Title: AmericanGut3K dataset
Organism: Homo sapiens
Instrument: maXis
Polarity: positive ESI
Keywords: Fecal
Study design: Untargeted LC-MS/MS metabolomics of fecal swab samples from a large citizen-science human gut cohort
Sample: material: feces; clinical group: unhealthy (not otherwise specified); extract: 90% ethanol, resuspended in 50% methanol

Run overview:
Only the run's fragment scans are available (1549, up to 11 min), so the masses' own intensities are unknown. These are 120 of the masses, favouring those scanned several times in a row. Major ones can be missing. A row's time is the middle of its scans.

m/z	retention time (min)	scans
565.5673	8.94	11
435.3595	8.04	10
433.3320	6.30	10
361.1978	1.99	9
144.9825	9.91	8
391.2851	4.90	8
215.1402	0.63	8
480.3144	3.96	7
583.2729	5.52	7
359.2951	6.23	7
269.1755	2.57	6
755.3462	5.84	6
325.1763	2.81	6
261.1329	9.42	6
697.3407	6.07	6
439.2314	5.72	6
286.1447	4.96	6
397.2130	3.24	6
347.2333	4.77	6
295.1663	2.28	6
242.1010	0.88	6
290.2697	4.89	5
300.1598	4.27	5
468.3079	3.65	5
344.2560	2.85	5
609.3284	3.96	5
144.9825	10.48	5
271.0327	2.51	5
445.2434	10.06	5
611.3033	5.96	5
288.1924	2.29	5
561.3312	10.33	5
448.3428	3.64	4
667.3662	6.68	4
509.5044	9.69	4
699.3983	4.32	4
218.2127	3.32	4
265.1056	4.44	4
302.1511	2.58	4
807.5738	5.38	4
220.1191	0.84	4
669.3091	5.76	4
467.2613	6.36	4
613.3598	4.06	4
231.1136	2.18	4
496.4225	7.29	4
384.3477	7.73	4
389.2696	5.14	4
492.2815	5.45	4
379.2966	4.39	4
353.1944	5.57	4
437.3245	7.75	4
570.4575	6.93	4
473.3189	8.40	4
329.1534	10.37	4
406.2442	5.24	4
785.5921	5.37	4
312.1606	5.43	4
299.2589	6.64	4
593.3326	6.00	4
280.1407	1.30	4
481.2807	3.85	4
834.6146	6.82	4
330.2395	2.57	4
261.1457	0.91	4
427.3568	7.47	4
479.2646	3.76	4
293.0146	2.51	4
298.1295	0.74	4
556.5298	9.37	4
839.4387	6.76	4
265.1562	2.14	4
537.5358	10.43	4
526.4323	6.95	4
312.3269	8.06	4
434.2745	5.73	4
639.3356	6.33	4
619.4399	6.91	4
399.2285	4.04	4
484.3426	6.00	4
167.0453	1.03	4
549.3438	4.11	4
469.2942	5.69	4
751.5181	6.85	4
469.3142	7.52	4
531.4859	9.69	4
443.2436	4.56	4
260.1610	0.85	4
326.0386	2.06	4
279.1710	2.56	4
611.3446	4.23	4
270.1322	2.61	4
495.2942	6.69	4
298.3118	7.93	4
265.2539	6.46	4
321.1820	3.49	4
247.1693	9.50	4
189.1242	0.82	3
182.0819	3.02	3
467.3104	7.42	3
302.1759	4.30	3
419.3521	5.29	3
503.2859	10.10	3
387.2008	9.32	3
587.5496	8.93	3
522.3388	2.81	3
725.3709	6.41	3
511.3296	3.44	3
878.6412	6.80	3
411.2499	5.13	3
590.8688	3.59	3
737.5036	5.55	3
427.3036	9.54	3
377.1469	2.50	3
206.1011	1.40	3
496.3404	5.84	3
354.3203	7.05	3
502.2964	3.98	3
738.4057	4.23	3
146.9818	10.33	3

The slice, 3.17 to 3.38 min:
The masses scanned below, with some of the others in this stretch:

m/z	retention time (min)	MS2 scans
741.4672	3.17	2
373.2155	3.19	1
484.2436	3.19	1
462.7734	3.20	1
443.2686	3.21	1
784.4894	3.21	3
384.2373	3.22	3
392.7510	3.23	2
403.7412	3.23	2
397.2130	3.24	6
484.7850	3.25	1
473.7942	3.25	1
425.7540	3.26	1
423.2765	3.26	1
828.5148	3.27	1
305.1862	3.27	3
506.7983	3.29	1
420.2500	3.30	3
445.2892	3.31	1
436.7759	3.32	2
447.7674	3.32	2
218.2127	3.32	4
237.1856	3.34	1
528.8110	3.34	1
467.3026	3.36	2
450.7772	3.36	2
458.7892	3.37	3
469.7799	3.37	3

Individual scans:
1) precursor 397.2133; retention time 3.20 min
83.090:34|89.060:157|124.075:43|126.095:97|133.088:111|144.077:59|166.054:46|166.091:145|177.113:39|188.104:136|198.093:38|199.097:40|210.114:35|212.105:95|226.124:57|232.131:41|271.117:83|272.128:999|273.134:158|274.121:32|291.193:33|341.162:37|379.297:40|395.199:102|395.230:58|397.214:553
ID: Peaks explained: 272.128 C16H18NO3+, 124.075 C7H10NO+. Likely formula C23H28N2O4 ([M+H]+, ion C23H29N2O4+). Estimated probability 0.83.

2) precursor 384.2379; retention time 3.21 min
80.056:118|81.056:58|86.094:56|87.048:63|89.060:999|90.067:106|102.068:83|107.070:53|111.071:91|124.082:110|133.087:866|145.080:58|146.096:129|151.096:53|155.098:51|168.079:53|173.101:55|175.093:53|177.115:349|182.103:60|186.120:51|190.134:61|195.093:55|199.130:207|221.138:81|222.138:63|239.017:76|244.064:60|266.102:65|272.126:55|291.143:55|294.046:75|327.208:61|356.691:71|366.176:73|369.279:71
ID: Likely formula C20H33NO6 ([M+H]+, ion C20H34NO6+). This scan alone may not settle the call. Estimated probability 0.74.

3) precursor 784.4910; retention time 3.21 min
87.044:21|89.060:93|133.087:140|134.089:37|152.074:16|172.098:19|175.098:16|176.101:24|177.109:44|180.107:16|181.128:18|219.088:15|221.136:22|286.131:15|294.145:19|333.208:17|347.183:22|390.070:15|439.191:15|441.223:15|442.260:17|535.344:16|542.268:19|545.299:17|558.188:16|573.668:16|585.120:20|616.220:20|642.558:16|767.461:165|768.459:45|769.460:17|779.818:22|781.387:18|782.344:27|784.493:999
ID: Appears at about the same time as scan 2, and together they fit one molecule, C20H33NO6, as [M+H]+ there and [2M+NH4]+ here. Going by this scan only: Precursor loses NH3 to 767.461. Fragments: 768.459 C33H70NO18+, 767.461 C34H71O18+, 89.060 C4H9O2+. Best ion formula, uncertain: C34H74NO18+.

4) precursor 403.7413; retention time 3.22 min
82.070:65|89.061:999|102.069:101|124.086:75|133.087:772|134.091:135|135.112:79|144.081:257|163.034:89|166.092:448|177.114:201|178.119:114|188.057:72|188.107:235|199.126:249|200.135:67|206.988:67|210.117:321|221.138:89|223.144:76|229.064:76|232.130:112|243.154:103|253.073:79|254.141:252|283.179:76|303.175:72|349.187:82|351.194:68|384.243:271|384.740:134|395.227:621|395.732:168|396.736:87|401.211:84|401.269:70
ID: By mass alone: 144.081 C10H10N+, 135.112 C5H15N2O2+, 89.061 C4H9O2+.

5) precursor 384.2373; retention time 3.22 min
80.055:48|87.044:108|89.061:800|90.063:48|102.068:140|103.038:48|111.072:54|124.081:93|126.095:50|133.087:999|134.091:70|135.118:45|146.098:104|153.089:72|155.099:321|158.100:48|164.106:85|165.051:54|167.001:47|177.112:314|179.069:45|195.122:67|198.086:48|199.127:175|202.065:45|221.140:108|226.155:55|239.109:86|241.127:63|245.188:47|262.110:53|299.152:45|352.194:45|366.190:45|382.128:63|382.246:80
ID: Likely formula C20H33NO6 ([M+H]+, ion C20H34NO6+). This scan alone may not settle the call. Estimated probability 0.74.

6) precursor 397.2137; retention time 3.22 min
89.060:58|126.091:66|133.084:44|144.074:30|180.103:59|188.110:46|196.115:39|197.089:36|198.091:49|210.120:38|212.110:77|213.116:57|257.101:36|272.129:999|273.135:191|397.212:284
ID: Likely formula C23H28N2O4 ([M+H]+, ion C23H29N2O4+). This scan alone may not settle the call. Estimated probability 0.77.

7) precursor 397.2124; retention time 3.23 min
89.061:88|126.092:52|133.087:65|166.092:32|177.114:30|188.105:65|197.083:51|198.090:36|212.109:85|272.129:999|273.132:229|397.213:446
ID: Likely formula C23H28N2O4 ([M+H]+, ion C23H29N2O4+). This scan alone may not settle the call. Estimated probability 0.77.

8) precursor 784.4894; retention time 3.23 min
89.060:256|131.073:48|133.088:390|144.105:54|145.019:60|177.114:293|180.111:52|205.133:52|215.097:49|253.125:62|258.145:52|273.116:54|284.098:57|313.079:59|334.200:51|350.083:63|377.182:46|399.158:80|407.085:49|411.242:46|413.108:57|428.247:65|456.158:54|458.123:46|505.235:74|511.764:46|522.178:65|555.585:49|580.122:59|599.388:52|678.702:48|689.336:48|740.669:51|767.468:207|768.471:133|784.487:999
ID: Comes out with scan 2, and together they fit one molecule, C20H33NO6, as [M+H]+ there and [2M+NH4]+ here. Going by this scan only: Fragments: 428.247 C18H38NO10+, 334.200 C19H28NO4+, 284.098 C9H18NO9+, 273.116 C9H21O9+, 89.060 C4H9O2+. Best ion formula, uncertain: C34H74NO18+.

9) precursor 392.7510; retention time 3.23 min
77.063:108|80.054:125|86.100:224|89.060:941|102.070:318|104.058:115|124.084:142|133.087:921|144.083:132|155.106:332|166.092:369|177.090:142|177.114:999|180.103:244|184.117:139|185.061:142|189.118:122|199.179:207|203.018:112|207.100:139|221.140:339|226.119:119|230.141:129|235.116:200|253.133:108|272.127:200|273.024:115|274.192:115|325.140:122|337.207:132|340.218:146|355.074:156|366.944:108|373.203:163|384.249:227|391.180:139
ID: By mass alone: 89.060 C4H9O2+.

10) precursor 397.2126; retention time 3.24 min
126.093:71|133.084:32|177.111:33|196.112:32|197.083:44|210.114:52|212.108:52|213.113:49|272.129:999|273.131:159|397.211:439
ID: Composition C23H29N2O4+; not identified further. This scan alone may not settle the call.

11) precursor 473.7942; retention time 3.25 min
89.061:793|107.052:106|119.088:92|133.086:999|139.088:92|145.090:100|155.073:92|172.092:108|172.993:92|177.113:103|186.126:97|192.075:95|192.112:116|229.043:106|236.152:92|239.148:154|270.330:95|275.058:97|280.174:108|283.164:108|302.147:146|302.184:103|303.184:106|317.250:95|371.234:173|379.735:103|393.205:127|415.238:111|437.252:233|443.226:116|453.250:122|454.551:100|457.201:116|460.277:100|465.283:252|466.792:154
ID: By mass alone: 133.086 C6H13O3+.

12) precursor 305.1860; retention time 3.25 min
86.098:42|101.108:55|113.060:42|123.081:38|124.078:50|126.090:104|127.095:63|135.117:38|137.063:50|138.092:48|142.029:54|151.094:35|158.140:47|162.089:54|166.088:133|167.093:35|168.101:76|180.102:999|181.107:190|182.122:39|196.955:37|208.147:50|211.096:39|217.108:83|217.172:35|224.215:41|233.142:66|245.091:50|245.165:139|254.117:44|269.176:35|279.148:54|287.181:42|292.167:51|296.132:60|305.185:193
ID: Precursor loses C2H4O2 to 245.165. Fragments: 245.165 C15H21N2O+, 180.102 C10H14NO2+. Likely formula C17H24N2O3 ([M+H]+, ion C17H25N2O3+). Estimated probability 0.82.

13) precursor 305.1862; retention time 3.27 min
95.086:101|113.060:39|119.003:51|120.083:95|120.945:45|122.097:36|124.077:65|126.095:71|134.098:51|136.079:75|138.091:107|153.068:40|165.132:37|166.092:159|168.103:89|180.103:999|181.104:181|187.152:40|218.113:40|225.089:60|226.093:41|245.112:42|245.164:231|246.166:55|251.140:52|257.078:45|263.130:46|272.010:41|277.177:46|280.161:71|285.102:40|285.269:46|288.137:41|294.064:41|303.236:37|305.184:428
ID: Precursor loses C2H4O2 to 245.164. Composition C17H25N2O3+; not identified further. This scan alone may not settle the call.

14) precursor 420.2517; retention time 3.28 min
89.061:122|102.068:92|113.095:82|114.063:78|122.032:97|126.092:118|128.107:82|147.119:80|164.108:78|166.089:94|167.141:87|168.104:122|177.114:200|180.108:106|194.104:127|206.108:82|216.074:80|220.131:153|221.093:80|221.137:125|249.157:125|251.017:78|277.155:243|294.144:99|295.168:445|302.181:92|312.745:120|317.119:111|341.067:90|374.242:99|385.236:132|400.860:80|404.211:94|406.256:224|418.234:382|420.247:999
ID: Best ion formula, uncertain: C22H34N3O5+. This scan alone may not settle the call. Estimated probability 0.63.

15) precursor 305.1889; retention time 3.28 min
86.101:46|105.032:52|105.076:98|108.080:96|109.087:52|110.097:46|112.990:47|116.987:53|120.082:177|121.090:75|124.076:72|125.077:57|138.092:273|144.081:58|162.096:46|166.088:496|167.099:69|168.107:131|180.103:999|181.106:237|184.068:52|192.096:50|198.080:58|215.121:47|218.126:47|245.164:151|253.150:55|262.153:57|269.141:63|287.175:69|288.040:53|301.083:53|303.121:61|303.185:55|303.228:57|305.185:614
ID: Unassigned.

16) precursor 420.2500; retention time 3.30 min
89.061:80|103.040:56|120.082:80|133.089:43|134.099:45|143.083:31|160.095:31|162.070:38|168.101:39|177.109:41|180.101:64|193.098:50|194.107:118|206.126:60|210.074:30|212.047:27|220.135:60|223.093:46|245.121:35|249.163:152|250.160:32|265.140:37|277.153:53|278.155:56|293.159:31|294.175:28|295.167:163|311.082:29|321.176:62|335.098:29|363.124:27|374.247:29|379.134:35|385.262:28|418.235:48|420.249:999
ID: Best ion formula, uncertain: C22H34N3O5+. This scan alone may not settle the call.

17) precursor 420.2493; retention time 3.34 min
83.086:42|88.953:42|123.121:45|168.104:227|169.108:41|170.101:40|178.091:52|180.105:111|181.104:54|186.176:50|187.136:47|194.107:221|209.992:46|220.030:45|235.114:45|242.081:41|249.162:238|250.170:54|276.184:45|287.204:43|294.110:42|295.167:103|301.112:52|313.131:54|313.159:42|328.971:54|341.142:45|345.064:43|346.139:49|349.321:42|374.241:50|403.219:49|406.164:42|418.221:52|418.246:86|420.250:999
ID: Precursor loses CH2O2 to 374.241. Best ion formula, uncertain: C22H34N3O5+. This scan alone may not settle the call.

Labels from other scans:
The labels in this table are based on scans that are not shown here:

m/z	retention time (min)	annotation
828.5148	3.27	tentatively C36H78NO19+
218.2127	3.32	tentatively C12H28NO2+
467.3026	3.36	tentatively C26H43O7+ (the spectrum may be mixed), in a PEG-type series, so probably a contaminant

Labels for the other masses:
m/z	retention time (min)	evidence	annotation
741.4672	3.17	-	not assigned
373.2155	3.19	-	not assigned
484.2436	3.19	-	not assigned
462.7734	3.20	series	likely an ethoxylated polymer, in a series 44.026 Da apart in neutral mass
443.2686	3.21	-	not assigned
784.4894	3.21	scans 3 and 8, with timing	tentatively C34H74NO18+, though it may just be [2M+NH4]+ of the molecule that gives 384.2373 (C20H33NO6)
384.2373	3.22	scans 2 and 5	probably C20H33NO6 [M+H]+
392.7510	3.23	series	likely an ethoxylated polymer, in a series 44.026 Da apart in neutral mass
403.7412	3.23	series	likely an ethoxylated polymer, in a series 44.026 Da apart in neutral mass
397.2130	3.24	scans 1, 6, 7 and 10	probably C23H28N2O4 [M+H]+
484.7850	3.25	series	likely an ethoxylated polymer, in a series 44.026 Da apart in neutral mass
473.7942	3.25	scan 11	not assigned
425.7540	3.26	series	likely an ethoxylated polymer, in a series 44.026 Da apart in neutral mass
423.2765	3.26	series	likely an ethoxylated polymer, in a series 44.026 Da apart in neutral mass
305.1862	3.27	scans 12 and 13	probably C17H24N2O3 [M+H]+
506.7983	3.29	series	likely an ethoxylated polymer, in a series 44.026 Da apart in neutral mass
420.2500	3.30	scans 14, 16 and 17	tentatively C22H34N3O5+
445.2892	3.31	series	likely an ethoxylated polymer, in a series 44.026 Da apart in neutral mass
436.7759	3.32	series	likely an ethoxylated polymer, in a series 44.026 Da apart in neutral mass
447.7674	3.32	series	likely an ethoxylated polymer, in a series 44.026 Da apart in neutral mass
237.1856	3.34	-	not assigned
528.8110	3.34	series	likely an ethoxylated polymer, in a series 44.026 Da apart in neutral mass
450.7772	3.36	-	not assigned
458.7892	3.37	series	likely an ethoxylated polymer, in a series 44.026 Da apart in neutral mass
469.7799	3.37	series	likely an ethoxylated polymer, in a series 44.026 Da apart in neutral mass